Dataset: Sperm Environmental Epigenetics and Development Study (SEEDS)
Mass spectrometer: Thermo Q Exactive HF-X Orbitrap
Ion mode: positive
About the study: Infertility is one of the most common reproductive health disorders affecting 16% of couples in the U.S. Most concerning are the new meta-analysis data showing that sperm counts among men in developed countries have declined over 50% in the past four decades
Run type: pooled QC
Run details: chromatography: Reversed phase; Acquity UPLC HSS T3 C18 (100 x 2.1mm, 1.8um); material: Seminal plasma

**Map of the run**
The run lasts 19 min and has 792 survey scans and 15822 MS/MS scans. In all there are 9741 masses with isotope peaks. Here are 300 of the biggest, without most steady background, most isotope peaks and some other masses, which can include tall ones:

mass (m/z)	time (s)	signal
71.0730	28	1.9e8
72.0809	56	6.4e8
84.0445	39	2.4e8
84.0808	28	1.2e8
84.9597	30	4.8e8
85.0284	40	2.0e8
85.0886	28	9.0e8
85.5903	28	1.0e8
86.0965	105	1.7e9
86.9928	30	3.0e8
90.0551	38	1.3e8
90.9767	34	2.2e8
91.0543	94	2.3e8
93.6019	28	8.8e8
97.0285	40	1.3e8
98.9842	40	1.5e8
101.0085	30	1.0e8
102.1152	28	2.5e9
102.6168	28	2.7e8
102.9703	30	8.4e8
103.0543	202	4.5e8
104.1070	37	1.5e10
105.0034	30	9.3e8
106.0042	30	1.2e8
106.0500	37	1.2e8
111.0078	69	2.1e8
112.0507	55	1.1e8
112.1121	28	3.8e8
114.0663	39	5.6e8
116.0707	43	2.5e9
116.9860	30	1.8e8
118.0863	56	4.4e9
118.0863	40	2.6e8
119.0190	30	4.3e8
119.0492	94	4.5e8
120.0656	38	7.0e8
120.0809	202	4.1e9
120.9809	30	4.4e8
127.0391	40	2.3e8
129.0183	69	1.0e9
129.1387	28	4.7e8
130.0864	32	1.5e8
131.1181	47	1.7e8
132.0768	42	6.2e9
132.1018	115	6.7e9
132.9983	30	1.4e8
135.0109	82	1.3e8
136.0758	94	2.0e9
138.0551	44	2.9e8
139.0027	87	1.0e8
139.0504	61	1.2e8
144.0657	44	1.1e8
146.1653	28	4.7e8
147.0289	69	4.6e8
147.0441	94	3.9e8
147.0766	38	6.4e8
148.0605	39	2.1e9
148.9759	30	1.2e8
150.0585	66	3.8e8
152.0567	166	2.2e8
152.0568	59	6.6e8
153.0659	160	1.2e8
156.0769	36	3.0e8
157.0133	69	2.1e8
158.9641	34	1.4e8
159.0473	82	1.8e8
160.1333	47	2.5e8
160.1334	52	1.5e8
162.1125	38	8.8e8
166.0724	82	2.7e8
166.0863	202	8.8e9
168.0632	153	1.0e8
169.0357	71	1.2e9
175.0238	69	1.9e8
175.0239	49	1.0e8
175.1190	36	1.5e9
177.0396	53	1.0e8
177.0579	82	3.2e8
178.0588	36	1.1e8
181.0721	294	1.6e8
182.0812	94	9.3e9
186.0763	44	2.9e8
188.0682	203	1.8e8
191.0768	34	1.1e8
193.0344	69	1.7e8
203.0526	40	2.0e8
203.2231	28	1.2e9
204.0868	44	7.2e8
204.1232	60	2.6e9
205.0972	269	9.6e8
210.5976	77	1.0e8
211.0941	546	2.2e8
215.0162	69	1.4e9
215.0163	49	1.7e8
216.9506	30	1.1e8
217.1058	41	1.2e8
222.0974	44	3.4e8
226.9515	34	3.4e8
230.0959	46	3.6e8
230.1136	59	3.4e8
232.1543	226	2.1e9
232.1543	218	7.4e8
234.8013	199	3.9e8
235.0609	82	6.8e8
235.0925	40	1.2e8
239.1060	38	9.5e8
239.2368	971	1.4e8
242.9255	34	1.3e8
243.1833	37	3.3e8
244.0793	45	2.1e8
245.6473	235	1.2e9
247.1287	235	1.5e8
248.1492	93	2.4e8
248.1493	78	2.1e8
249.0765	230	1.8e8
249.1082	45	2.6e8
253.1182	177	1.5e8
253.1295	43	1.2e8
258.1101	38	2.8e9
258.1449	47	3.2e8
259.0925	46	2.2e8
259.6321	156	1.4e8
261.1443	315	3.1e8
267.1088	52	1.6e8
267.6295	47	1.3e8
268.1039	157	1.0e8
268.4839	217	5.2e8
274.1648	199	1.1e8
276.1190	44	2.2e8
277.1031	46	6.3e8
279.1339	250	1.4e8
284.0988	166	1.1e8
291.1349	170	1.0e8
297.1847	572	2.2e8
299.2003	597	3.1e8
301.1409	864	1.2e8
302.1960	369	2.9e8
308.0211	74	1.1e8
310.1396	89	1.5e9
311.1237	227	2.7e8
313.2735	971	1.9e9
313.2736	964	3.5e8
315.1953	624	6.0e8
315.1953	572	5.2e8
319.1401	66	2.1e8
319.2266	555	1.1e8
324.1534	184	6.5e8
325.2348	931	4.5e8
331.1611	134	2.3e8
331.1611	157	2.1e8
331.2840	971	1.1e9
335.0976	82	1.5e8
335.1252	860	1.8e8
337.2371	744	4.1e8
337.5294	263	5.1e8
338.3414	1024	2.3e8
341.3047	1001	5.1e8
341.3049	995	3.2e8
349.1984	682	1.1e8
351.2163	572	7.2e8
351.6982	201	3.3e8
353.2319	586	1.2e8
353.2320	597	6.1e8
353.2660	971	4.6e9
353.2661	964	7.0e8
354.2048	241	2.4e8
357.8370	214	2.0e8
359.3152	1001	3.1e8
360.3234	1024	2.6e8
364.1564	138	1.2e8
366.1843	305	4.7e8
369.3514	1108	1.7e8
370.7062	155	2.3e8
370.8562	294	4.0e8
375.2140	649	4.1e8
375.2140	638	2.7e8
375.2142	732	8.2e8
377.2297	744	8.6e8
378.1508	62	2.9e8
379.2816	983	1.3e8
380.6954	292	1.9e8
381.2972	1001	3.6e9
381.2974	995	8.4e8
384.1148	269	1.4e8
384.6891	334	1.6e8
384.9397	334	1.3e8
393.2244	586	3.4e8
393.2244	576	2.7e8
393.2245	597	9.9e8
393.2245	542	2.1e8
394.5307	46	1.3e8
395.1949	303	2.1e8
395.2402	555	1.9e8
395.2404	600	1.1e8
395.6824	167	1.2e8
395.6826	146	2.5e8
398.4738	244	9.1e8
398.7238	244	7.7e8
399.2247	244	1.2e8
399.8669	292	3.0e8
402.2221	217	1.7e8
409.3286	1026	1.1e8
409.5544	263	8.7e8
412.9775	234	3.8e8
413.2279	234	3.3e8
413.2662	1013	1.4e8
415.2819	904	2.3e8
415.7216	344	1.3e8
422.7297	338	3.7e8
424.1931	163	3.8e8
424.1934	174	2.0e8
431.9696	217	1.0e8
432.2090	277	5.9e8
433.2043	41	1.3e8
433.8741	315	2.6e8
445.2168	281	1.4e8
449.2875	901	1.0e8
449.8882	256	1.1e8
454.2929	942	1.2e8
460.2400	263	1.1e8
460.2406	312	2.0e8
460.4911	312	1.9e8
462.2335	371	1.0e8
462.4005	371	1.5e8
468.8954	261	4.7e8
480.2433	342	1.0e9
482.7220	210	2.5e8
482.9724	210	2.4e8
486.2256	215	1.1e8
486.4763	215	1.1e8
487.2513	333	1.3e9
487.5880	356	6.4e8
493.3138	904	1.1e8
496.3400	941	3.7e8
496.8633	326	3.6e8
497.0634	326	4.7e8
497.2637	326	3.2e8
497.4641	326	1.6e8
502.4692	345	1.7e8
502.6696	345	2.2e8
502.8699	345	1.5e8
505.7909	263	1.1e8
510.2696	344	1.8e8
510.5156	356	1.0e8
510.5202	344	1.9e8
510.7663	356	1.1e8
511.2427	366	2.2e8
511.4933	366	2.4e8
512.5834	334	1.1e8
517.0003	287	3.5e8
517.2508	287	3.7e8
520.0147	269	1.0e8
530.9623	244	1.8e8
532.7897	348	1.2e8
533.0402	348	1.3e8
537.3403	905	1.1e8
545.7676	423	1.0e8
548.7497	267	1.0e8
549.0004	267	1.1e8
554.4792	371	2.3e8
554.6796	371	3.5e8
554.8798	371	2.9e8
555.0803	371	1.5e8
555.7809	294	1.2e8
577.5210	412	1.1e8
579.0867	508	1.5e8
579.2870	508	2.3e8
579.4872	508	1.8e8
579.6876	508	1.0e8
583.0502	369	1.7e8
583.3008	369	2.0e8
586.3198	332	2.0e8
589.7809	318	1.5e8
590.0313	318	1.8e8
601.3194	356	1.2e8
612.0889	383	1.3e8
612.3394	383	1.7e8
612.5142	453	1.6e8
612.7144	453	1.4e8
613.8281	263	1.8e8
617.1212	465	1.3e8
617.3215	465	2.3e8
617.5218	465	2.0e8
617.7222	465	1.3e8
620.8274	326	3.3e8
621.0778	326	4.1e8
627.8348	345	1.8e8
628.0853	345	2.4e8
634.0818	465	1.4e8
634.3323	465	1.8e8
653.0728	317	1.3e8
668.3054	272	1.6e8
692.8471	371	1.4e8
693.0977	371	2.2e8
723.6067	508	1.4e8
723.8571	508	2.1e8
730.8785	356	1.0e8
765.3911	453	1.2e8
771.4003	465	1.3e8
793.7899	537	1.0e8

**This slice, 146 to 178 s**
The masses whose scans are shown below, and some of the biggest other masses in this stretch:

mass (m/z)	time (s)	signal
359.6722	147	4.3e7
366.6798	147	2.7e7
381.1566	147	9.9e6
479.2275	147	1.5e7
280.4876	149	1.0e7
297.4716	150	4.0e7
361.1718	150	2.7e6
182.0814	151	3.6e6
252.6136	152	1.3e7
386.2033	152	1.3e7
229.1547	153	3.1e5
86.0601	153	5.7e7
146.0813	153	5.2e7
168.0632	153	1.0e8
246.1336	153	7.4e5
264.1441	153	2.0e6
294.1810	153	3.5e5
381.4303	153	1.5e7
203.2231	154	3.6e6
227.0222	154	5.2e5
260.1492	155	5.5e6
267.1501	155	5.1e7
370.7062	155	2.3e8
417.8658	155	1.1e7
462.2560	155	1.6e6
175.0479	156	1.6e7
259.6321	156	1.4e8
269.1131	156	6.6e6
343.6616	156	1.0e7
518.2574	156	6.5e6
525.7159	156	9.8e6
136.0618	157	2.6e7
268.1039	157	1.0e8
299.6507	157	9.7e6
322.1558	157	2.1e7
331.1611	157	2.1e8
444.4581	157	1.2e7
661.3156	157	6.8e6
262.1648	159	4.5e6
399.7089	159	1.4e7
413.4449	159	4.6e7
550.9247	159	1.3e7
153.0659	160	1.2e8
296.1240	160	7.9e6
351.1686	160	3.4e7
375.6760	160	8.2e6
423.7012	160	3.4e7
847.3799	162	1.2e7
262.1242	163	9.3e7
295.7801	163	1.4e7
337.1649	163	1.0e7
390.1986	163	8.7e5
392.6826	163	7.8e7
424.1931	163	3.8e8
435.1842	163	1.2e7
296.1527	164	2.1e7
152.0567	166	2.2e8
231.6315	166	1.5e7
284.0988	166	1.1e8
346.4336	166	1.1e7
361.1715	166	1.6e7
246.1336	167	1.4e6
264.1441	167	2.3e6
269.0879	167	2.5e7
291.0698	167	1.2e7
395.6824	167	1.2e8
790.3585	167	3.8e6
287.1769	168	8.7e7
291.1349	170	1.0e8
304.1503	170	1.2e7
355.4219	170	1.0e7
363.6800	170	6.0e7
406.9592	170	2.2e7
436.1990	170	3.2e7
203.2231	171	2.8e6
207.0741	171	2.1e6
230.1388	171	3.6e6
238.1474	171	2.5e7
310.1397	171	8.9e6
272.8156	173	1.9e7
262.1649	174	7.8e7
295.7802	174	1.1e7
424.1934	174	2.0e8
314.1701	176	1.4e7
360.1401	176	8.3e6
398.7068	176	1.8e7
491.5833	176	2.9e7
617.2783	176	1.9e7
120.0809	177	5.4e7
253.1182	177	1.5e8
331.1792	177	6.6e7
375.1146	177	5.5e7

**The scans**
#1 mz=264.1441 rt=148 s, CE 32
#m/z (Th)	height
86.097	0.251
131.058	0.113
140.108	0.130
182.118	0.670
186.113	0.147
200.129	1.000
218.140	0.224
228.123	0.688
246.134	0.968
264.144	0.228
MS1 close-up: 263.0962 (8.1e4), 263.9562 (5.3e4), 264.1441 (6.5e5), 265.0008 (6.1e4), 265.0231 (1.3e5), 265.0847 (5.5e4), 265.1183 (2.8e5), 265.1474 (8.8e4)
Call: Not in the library, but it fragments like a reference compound (CC(C)CC(NC(C=O)C(O)C(O)C(O)CO)C(=O)O) offset by -30.0106 = -CH2O. 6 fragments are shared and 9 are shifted. Formula C11H21NO6, [M+H]+. Treat the relationship as a lead only.
Peaks: 264.144 C11H22NO6+ precursor; 246.134 C11H20NO5+ (loss of H2O); 228.123 C11H18NO4+ (loss of 2 H2O); 200.129 C10H18NO3+ (loss of CH2O2 + H2O); 186.113 C9H16NO3+ (loss of C2H6O3); 182.118 C10H16NO2+; 140.108 C8H14NO+; 86.097 C5H12N+

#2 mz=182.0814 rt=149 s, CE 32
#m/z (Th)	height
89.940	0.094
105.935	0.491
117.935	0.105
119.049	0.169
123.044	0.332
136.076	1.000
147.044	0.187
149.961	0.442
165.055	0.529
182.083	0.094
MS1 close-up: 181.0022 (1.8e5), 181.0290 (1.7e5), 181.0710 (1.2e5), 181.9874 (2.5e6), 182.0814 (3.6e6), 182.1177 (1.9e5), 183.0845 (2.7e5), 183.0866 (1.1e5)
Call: C9H11NO3, seen as [M+H]+; assigned to Tyrosine, NC(Cc1ccc(O)cc1)C(=O)O. Estimated probability 0.99.
Structure candidates for C9H11NO3 [M+H]+, most likely first: Tyrosine, NC(Cc1ccc(O)cc1)C(=O)O: 0.99; none of these: 0.01
Peaks: 182.083 C9H12NO3+ precursor; 165.055 C9H9O3+ (loss of NH3); 147.044 C9H7O2+ (loss of H2O + NH3); 136.076 C8H10NO+ tyrosine immonium; 123.044 C7H7O2+ (loss of C2H5NO); 119.049 C8H7O+ (loss of CH5NO2)

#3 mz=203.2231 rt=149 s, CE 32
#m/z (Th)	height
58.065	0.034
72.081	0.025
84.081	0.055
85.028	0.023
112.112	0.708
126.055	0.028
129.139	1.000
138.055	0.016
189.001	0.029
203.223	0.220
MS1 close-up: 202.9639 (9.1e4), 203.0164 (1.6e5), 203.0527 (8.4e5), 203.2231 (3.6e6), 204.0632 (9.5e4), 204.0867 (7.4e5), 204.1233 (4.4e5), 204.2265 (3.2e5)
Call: [M+H]+, C10H26N4, NCCCNCCCCNCCCN, Spermine [level 2].
Peaks: 203.223 C10H27N4+ precursor; 129.139 C7H17N2+ from *CCCCNCCCN; 84.081 C5H10N+; 72.081 C4H10N+; 58.065 C3H8N+

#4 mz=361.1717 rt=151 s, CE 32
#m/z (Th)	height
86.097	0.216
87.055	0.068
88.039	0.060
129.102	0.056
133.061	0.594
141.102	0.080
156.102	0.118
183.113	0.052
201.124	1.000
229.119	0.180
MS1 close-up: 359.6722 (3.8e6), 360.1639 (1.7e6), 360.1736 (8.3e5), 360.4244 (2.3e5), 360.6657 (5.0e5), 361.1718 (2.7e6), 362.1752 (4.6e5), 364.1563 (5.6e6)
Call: Likely formula C14H24N4O7 ([M+H]+, ion C14H25N4O7+). Estimated probability 1.00. Likely class: Polypeptides.
Structure candidates for C14H24N4O7 [M+H]+, most likely first: Asp-Leu-Asn, CC(C)CC(NC(=O)C(N)CC(=O)O)C(=O)NC(CC(N)=O)C(=O)O: 0.15; none of these: 0.85
Peaks: 229.119 C10H17N2O4+; 201.124 C9H17N2O3+; 183.113 C9H15N2O2+; 156.102 C8H14NO2+; 141.102 C7H13N2O+; 133.061 C4H9N2O3+; 129.102 C6H13N2O+; 88.039 C3H6NO2+; 87.055 C3H7N2O+; 86.097 C5H12N+

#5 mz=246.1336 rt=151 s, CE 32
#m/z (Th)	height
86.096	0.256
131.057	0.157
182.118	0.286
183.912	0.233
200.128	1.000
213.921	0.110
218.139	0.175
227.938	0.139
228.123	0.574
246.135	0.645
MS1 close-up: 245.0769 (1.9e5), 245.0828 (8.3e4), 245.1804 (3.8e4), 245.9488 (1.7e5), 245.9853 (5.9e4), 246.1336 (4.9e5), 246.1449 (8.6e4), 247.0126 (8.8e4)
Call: Appears at about the same time as scan 1, and the two masses fit one molecule, C11H21NO6, as [M+H]+ there and [M+H-H2O]+ here. The ion is then C11H20NO5+.
Peaks: 246.135 C11H20NO5+ precursor; 228.123 C11H18NO4+ (loss of H2O); 218.139 C10H20NO4+ (loss of CO); 200.128 C10H18NO3+ (loss of CH2O2); 182.118 C10H16NO2+ (loss of CH2O2 + H2O); 86.096 C5H12N+

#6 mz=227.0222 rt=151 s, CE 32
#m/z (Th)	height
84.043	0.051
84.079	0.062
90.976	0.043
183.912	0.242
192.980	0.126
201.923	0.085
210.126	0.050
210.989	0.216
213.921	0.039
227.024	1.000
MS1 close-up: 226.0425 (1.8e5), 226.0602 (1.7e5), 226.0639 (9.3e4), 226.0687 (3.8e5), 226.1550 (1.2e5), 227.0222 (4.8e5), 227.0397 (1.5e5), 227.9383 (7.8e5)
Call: Likely inorganic or metal-containing ion. Estimated probability 0.80.

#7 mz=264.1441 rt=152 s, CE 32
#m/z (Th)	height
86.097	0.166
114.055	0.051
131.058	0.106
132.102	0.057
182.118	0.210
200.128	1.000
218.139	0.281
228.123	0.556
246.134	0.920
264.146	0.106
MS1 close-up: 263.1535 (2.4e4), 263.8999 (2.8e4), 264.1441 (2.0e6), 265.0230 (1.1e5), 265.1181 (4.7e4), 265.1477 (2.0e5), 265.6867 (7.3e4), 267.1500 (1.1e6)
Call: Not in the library, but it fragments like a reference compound (CC(C)CC(NC(C=O)C(O)C(O)C(O)CO)C(=O)O) offset by -30.0106 = -CH2O. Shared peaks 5, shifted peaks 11. Likely C11H21NO6, observed as [M+H]+. The formula is firmer than the structure.
Peaks: 264.146 C11H22NO6+ precursor; 246.134 C11H20NO5+ (loss of H2O); 228.123 C11H18NO4+ (loss of 2 H2O); 218.139 C10H20NO4+ (loss of CH2O2); 200.128 C10H18NO3+ (loss of CH2O2 + H2O); 182.118 C10H16NO2+; 132.102 C6H14NO2+; 114.055 C5H8NO2+; 86.097 C5H12N+

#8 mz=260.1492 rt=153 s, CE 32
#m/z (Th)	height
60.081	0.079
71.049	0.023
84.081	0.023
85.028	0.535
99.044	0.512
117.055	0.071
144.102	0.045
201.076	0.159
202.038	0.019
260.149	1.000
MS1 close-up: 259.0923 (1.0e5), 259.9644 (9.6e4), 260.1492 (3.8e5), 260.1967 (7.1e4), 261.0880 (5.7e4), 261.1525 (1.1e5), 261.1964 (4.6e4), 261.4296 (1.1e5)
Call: Level 3: CAR 5:1;O | C12H21NO5 | [M+H]+.
Peaks: 260.149 C12H22NO5+ precursor; 201.076 C9H13O5+ (loss of C3H9N); 144.102 C7H14NO2+; 117.055 C5H9O3+; 99.044 C5H7O2+; 85.028 C4H5O2+; 84.081 C5H10N+; 71.049 C4H7O+; 60.081 C3H10N+

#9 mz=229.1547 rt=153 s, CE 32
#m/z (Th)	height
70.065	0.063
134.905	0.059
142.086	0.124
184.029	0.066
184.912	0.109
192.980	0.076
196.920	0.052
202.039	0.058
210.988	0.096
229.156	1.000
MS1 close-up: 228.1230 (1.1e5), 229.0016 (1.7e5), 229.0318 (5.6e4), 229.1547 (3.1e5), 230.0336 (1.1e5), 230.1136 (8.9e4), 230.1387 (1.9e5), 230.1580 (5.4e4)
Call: The ion is C11H21N2O3+. This scan alone may not settle the call. The spectrum may be mixed.

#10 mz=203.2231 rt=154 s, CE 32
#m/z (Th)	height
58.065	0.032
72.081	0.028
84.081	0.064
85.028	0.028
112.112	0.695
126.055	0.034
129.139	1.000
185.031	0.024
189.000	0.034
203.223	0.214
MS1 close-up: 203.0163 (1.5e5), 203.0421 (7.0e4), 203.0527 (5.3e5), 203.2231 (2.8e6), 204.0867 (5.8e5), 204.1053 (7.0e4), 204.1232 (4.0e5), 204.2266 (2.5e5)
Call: Neutral formula C10H26N4 ([M+H]+); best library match Spermine, SMILES NCCCNCCCCNCCCN.
Peaks: 203.223 C10H27N4+ precursor; 129.139 C7H17N2+ from *CCCCNCCCN; 84.081 C5H10N+; 72.081 C4H10N+; 58.065 C3H8N+

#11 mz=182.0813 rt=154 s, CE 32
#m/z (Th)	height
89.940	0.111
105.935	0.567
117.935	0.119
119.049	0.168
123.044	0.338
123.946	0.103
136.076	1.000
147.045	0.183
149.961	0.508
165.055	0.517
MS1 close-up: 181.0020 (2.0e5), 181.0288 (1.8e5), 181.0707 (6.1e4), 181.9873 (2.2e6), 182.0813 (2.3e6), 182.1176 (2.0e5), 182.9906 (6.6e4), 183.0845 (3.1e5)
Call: C9H11NO3, seen as [M+H]+; assigned to Tyrosine, NC(Cc1ccc(O)cc1)C(=O)O. Estimated probability 0.99. Likely class: Carboxylic acids and derivatives.
Structure candidates for C9H11NO3 [M+H]+, most likely first: Tyrosine, NC(Cc1ccc(O)cc1)C(=O)O: 0.99; none of these: 0.01
Peaks: 165.055 C9H9O3+ (loss of NH3); 147.045 C9H7O2+ (loss of H2O + NH3); 136.076 C8H10NO+ tyrosine immonium; 123.044 C7H7O2+ (loss of C2H5NO); 119.049 C8H7O+ (loss of CH5NO2)

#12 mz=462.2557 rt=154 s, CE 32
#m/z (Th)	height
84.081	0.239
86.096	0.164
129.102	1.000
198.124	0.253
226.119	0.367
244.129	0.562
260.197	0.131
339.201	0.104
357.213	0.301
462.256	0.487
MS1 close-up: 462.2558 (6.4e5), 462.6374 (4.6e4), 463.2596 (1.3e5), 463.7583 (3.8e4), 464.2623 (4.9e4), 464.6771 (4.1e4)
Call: Likely formula C19H35N5O8 ([M+H]+, ion C19H36N5O8+). Estimated probability 1.00.
Structure candidates for C19H35N5O8 [M+H]+, most likely first: CCC(C)C(NC(=O)C(CCCCN)NC(=O)C(N)CC(=O)O)C(=O)NC(CO)C(=O)O (in silico): 0.15; CC(C)CC(NC(=O)C(CCCCN)NC(=O)C(N)CC(=O)O)C(=O)NC(CO)C(=O)O (in silico): 0.03; none of these: 0.82
Peaks: 462.256 C19H36N5O8+ precursor; 357.213 C16H29N4O5+; 339.201 C15H31O8+; 260.197 C12H26N3O3+; 244.129 C10H18N3O4+; 226.119 C10H16N3O3+; 198.124 C9H16N3O2+; 129.102 C6H13N2O+; 86.096 C5H12N+; 84.081 C5H10N+

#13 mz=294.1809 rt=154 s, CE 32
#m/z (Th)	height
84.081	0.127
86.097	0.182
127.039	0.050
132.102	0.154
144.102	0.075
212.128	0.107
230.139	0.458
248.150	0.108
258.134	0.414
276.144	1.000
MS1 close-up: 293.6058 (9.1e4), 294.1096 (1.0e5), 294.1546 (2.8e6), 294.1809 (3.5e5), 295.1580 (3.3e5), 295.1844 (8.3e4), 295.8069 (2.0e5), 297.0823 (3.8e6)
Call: Likely formula C15H23N3O3 ([M+H]+, ion C15H24N3O3+). The spectrum may be mixed.

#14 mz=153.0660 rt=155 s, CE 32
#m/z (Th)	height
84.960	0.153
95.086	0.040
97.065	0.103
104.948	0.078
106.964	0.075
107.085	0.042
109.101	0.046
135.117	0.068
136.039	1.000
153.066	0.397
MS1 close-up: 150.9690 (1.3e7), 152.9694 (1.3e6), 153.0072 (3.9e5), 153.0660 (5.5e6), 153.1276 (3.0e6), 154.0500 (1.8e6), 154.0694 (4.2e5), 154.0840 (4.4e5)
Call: Likely N1-Methyl-4-pyridone-3-carboxamide, Cn1ccc(=O)c(C(N)=O)c1 (C7H8N2O2, [M+H]+). Estimated probability 0.72. The spectrum may be mixed.
Structure candidates for C7H8N2O2 [M+H]+, most likely first: N1-Methyl-4-pyridone-3-carboxamide, Cn1ccc(=O)c(C(N)=O)c1: 0.72; none of these: 0.28
Peaks: 153.066 C7H9N2O2+ precursor; 136.039 C7H6NO2+ (loss of NH3); 97.065 C6H9O+ (loss of CN2O)

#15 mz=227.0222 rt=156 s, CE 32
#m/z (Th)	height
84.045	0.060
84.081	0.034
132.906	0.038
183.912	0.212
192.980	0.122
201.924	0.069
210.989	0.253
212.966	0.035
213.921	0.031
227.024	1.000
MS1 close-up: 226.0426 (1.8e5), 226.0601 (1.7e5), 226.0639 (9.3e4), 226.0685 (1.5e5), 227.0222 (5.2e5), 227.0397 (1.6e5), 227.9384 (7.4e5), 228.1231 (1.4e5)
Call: Likely metal adduct ion. Estimated probability 0.53.

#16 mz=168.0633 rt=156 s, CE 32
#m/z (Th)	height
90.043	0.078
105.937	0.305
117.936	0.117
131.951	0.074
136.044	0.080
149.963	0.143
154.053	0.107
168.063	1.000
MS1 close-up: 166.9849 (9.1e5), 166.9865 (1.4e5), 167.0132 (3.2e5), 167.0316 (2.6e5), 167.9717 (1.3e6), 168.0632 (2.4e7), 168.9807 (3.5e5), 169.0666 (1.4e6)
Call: Likely inorganic or metal-containing ion. This scan alone may not settle the call. Estimated probability 0.78.

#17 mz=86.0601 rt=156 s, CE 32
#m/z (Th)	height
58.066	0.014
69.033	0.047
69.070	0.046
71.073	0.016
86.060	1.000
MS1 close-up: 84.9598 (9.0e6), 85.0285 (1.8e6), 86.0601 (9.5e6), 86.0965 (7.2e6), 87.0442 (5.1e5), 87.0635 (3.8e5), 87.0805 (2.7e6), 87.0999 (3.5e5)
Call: The ion is C4H8NO+. This scan alone may not settle the call.

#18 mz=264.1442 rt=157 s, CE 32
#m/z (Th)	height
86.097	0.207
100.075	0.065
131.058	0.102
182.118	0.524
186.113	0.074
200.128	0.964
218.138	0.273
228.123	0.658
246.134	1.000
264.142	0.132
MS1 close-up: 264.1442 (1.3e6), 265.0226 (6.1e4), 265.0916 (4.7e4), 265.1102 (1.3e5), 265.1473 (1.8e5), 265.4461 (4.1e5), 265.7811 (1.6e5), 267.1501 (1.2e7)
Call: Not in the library, but it fragments like a known compound (CC(C)CC(NC(C=O)C(O)C(O)C(O)CO)C(=O)O) offset by -30.0106 = -CH2O. 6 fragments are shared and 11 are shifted. Likely C11H21NO6, observed as [M+H]+. The link is tentative.
Peaks: 264.142 C11H22NO6+ precursor; 246.134 C11H20NO5+ (loss of H2O); 228.123 C11H18NO4+ (loss of 2 H2O); 218.138 C10H20NO4+ (loss of CH2O2); 200.128 C10H18NO3+ (loss of CH2O2 + H2O); 186.113 C9H16NO3+ (loss of C2H6O3); 182.118 C10H16NO2+; 86.097 C5H12N+

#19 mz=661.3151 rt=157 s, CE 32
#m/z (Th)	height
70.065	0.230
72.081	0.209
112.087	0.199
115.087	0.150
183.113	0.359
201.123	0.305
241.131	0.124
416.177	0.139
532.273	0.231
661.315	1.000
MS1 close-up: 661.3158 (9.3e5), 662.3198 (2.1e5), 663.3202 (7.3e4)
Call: Likely formula C26H44N8O12 ([M+H]+, ion C26H45N8O12+). Estimated probability 0.99.
Peaks: 661.315 C26H45N8O12+ precursor; 532.273 C21H38N7O9+; 241.131 C12H19NO4+•; 201.123 C9H17N2O3+; 183.113 C9H15N2O2+; 115.087 C5H11N2O+; 112.087 C5H10N3+; 72.081 C4H10N+; 70.065 C4H8N+

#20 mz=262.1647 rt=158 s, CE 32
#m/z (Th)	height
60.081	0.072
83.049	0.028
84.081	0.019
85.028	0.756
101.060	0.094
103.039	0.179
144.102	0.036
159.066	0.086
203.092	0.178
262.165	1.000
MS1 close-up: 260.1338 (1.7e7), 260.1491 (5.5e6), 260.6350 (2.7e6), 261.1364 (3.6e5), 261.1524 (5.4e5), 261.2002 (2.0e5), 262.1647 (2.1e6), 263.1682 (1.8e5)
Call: [M+H]+ of CAR 5:0;O, C12H23NO5 (rule-based lipid annotation). Only the carbons, unsaturation and extra oxygens of the chain are known.
Peaks: 262.165 C12H24NO5+ precursor; 203.092 C9H15O5+ (loss of C3H9N); 159.066 C7H11O4+; 144.102 C7H14NO2+; 103.039 C4H7O3+; 101.060 C5H9O2+; 85.028 C4H5O2+; 60.081 C3H10N+

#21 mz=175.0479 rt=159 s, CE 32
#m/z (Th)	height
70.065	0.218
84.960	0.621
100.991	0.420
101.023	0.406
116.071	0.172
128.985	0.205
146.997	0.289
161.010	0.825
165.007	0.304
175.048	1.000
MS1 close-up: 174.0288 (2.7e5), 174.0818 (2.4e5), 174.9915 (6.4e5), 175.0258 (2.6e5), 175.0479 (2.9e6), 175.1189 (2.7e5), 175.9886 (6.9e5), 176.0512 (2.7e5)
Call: The ion is C7H8N2NaO2+. Another ion of the same compound would help confirm this. Much of the strong signal is not assigned to this ion.

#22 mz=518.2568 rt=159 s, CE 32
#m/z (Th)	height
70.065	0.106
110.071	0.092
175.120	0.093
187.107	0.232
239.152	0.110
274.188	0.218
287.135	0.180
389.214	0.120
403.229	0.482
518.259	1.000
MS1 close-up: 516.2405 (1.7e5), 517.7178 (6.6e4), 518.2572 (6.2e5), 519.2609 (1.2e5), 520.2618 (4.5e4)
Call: Likely formula C20H35N7O9 ([M+H]+, ion C20H36N7O9+). Estimated probability 0.98. Likely class: Polypeptides.
Structure candidates for C20H35N7O9 [M+H]+, most likely first: CC(C)C(NC(=O)C(N)CC(=O)O)C(=O)NC(CCCNC(=N)N)C(=O)NC(CCC(=O)O)C(=O)O (in silico): 0.15; none of these: 0.85
Peaks: 518.259 C20H36N7O9+ precursor; 403.229 C16H31N6O6+; 389.214 C15H29N6O6+; 287.135 C11H19N4O5+; 274.188 C11H24N5O3+; 239.152 C13H21NO3+•; 187.107 C8H15N2O3+; 110.071 C5H8N3+; 70.065 C4H8N+

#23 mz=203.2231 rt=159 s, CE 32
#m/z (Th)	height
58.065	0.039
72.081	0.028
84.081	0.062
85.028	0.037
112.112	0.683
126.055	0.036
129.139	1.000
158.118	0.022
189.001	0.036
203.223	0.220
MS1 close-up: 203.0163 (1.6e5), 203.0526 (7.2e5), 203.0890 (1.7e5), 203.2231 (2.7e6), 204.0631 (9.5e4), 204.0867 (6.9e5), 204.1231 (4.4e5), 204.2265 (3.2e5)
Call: [M+H]+, C10H26N4, NCCCNCCCCNCCCN, Spermine [level 2].
Peaks: 203.223 C10H27N4+ precursor; 129.139 C7H17N2+ from *CCCCNCCCN; 84.081 C5H10N+; 72.081 C4H10N+; 58.065 C3H8N+

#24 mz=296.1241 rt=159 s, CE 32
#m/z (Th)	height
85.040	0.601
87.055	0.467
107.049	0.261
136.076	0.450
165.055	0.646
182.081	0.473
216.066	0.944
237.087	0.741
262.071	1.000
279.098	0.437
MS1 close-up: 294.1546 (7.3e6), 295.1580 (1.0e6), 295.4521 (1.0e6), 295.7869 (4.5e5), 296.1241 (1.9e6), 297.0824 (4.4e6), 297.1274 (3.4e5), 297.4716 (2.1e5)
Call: The ion is C13H18N3O5+. Estimated probability 1.00. The spectrum may be mixed.
Peaks: 279.098 C13H15N2O5+ (loss of NH3); 237.087 C11H13N2O4+ (loss of C2H5NO); 216.066 C12H10NO3+; 182.081 C9H12NO3+; 165.055 C9H9O3+; 136.076 C8H10NO+; 107.049 C7H7O+; 87.055 C3H7N2O+; 85.040 C3H5N2O+

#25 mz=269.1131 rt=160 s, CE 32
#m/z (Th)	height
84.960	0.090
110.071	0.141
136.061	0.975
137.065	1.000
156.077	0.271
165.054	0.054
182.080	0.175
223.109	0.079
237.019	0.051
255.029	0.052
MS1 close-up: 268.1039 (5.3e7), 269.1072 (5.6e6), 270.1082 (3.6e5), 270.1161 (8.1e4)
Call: The ion is C12H17N2O5+. This scan alone may not settle the call. The spectrum may be mixed.

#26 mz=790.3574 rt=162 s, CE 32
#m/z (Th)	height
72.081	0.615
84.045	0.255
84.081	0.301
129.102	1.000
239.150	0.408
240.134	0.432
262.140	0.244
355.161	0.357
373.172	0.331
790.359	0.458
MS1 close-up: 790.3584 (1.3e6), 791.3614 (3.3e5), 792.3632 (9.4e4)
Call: Likely formula C31H51N9O15 ([M+H]+, ion C31H52N9O15+). Estimated probability 0.94.
Peaks: 790.359 C31H52N9O15+ precursor; 262.140 C10H20N3O5+; 240.134 C11H18N3O3+; 239.150 C11H19N4O2+; 129.102 C6H13N2O+; 84.081 C5H10N+; 84.045 C4H6NO+; 72.081 C4H10N+

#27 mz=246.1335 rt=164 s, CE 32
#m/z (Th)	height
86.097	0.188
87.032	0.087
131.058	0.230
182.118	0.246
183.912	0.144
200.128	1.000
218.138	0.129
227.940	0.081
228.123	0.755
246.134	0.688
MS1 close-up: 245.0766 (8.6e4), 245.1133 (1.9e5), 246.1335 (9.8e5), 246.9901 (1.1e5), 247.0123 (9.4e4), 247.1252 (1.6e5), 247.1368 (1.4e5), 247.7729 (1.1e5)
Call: The ion is C11H20NO5+. Estimated probability 1.00.
Peaks: 246.134 C11H20NO5+ precursor; 228.123 C11H18NO4+ (loss of H2O); 218.138 C10H20NO4+ (loss of CO); 200.128 C10H18NO3+ (loss of CH2O2); 182.118 C10H16NO2+ (loss of CH2O2 + H2O); 86.097 C5H12N+

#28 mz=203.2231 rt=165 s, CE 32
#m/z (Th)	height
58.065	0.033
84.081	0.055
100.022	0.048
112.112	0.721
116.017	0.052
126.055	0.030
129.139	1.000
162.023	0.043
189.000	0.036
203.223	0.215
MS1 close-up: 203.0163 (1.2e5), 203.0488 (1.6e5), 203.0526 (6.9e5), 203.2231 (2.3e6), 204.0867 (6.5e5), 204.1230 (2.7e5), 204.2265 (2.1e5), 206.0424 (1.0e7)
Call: Level 2: Spermine | C10H26N4 | [M+H]+ | NCCCNCCCCNCCCN.
Peaks: 203.223 C10H27N4+ precursor; 129.139 C7H17N2+ from *CCCCNCCCN; 84.081 C5H10N+; 58.065 C3H8N+

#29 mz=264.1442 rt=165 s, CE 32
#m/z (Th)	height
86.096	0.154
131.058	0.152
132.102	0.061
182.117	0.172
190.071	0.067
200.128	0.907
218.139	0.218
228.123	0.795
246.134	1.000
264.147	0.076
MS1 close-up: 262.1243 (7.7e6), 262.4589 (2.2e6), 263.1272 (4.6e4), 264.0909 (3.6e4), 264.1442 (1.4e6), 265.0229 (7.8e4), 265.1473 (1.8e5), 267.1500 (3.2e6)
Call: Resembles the [M+H]+ spectrum of a known compound (CC(C)CC(NC(C=O)C(O)C(O)C(O)CO)C(=O)O, m/z 294.1547); the precursor differs by -CH2O. (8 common, 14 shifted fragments) That gives C11H21NO6 ([M+H]+). Treat the relationship as a lead only.
Peaks: 264.147 C11H22NO6+ precursor; 246.134 C11H20NO5+ (loss of H2O); 228.123 C11H18NO4+ (loss of 2 H2O); 218.139 C10H20NO4+ (loss of CH2O2); 200.128 C10H18NO3+ (loss of CH2O2 + H2O); 190.071 C7H12NO5+ (loss of C4H10O); 182.117 C10H16NO2+; 132.102 C6H14NO2+; 86.096 C5H12N+

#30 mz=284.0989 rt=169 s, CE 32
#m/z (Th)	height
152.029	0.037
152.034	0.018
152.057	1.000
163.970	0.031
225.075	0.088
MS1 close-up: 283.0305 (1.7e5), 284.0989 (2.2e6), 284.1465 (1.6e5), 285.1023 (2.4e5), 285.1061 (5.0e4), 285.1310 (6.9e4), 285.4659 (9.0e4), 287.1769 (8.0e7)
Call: Ion formula probably C10H14N5O5+. Estimated probability 0.78.
Structure candidates for C10H13N5O5 [M+H]+, most likely first: Guanosine, Nc1nc2c(ncn2C2OC(CO)C(O)C2O)c(=O)[nH]1: 0.16; Crotonoside, Nc1nc(O)nc2c1ncn2C1OC(CO)C(O)C1O: 0.04; none of these: 0.80
Peaks: 152.057 C5H6N5O+

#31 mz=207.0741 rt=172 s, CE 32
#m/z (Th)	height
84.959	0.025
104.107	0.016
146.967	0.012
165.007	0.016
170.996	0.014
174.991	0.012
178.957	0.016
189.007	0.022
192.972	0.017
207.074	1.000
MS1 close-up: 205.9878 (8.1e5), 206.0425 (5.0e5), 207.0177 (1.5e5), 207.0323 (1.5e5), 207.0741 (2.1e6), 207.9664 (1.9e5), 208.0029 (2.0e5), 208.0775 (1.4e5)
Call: No confident formula. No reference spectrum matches.

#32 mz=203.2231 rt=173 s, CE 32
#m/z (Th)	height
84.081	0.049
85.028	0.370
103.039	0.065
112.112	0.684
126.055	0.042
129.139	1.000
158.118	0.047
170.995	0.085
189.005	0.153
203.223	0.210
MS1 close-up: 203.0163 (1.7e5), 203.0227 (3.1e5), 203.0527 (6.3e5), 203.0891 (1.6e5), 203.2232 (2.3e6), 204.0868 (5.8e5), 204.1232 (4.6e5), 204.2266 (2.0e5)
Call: C10H26N4, seen as [M+H]+; assigned to Spermine, NCCCNCCCCNCCCN.

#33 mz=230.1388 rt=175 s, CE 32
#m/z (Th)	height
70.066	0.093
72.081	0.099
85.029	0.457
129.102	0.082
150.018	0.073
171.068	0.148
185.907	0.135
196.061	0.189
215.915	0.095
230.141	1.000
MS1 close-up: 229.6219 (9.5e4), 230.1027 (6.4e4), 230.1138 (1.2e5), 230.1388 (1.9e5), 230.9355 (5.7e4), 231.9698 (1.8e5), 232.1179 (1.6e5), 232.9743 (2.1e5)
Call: Small ions: 85.029 C4H5O2+, 72.081 C4H10N+, 70.066 C4H8N+. Possible markers: 70.066 (proline immonium). No confident formula. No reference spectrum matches. The spectrum may be mixed.

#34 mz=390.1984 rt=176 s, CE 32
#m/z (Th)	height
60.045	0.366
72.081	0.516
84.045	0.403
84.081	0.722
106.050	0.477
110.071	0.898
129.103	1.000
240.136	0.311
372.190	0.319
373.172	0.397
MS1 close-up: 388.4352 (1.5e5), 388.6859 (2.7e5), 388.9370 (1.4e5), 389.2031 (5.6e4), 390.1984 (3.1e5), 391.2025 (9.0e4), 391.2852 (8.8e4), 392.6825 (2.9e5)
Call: [M+H]+ of C15H27N5O7; a weak lead is Gln-Lys-Asp, NCCCCC(NC(=O)C(N)CCC(N)=O)C(=O)NC(CC(=O)O)C(=O)O or something close to it. Estimated probability 0.50. Likely class: Polypeptides.
Structure candidates for C15H27N5O7 [M+H]+, most likely first: Gln-Lys-Asp, NCCCCC(NC(=O)C(N)CCC(N)=O)C(=O)NC(CC(=O)O)C(=O)O: 0.15; none of these: 0.85
Peaks: 373.172 C15H25N4O7+ (loss of NH3); 129.103 C6H13N2O+; 110.071 C5H8N3+; 106.050 C3H8NO3+; 84.081 C5H10N+; 84.045 C4H6NO+; 72.081 C4H10N+; 60.045 C2H6NO+

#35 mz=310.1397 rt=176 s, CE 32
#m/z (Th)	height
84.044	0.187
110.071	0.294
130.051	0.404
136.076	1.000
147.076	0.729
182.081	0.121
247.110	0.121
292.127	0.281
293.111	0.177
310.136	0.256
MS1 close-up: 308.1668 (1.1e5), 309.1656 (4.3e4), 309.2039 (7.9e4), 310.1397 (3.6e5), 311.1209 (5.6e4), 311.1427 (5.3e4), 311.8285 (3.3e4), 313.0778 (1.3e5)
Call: Likely tyrosylglutamine, NC(=O)CCC(NC(=O)C(N)Cc1ccc(O)cc1)C(=O)O or a close isomer (C14H19N3O5, [M+H]+). Estimated probability 0.74.
Peaks: 182.081 C9H12NO3+; 147.076 C5H11N2O3+; 136.076 C8H10NO+; 130.051 C5H8NO3+; 110.071 C5H8N3+; 84.044 C4H6NO+

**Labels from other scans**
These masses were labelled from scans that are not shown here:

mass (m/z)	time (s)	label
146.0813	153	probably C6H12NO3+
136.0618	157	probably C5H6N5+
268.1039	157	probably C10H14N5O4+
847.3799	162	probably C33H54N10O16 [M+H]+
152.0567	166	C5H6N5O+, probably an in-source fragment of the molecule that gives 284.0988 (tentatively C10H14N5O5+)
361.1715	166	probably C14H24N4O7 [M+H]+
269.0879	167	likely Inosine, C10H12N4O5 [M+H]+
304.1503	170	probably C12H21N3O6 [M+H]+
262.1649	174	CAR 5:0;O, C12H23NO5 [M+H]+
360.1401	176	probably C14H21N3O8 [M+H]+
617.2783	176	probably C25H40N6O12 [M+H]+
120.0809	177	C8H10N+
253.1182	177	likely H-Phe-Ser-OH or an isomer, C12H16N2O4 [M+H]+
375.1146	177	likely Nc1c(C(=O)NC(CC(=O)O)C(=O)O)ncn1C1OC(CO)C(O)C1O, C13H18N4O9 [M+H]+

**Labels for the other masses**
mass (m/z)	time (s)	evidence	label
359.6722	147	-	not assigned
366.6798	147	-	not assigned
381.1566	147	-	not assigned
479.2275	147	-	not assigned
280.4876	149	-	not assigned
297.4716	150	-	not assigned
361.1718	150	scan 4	probably C14H24N4O7 [M+H]+
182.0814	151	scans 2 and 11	Tyrosine, C9H11NO3 [M+H]+
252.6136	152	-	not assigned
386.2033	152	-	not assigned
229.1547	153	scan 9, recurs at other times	probably C11H21N2O3+ (the spectrum may be mixed) (perhaps background, or a peak's tail)
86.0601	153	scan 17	probably C4H8NO+
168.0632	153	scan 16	probably an inorganic or metal-containing ion
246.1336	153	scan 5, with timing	probably [M+H-H2O]+ of the molecule that gives 264.1441 (C11H21NO6)
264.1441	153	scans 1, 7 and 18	probably C11H21NO6 [M+H]+
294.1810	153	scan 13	probably C15H23N3O3 [M+H]+ (the spectrum may be mixed)
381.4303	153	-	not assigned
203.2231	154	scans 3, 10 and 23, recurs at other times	putatively Spermine, C10H26N4 [M+H]+ (perhaps background, or a peak's tail)
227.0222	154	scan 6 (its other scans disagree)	probably an inorganic or metal-containing ion
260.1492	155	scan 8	CAR 5:1;O, C12H21NO5 [M+H]+
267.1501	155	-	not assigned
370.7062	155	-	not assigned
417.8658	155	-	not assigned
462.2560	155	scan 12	probably C19H35N5O8 [M+H]+
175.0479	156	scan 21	probably C7H8N2NaO2+ (the spectrum may be mixed)
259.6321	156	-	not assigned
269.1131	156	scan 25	probably C12H17N2O5+ (the spectrum may be mixed)
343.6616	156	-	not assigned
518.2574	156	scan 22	probably C20H35N7O9 [M+H]+
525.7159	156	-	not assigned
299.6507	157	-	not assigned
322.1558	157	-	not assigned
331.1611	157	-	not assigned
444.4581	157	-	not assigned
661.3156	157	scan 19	probably C26H44N8O12 [M+H]+
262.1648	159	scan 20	CAR 5:0;O, C12H23NO5 [M+H]+
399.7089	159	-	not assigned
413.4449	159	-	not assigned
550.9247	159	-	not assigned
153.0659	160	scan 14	likely N1-Methyl-4-pyridone-3-carboxamide, C7H8N2O2 [M+H]+ (the spectrum may be mixed)
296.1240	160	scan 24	C13H18N3O5+ (the spectrum may be mixed)
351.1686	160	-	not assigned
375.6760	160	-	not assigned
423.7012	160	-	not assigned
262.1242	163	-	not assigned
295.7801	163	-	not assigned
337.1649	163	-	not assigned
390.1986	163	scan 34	tentatively Gln-Lys-Asp or an isomer, C15H27N5O7 [M+H]+
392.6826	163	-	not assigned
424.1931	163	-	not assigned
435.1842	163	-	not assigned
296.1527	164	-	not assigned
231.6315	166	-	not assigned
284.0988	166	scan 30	tentatively C10H14N5O5+
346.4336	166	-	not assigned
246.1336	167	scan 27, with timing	probably [M+H-H2O]+ of the molecule that gives 264.1441 (C11H21NO6)
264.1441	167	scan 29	probably C11H21NO6 [M+H]+
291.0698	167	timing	probably [M+Na]+ of the molecule that gives 269.0879 (likely Inosine)
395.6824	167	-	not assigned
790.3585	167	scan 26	probably C31H51N9O15 [M+H]+
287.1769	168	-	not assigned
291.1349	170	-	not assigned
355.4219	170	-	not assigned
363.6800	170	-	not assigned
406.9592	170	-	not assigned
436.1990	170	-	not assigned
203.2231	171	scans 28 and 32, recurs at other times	putatively Spermine, C10H26N4 [M+H]+ (perhaps background, or a peak's tail)
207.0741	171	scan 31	not assigned
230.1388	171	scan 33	not assigned
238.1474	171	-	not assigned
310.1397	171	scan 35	likely tyrosylglutamine or an isomer, C14H19N3O5 [M+H]+
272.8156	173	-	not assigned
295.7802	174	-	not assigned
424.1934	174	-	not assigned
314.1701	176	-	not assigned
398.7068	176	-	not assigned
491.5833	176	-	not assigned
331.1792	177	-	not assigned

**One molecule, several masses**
- At 153 s, 2 masses probably come from one molecule, C11H21NO6: 264.1441 [M+H]+ and 246.1336 [M+H-H2O]+.
- At 167 s, 2 masses probably come from one molecule, likely Inosine (C10H12N4O5): 269.0879 [M+H]+ and 291.0698 [M+Na]+.
- At 167 s, 2 masses probably come from one molecule, C11H21NO6: 264.1441 [M+H]+ and 246.1336 [M+H-H2O]+.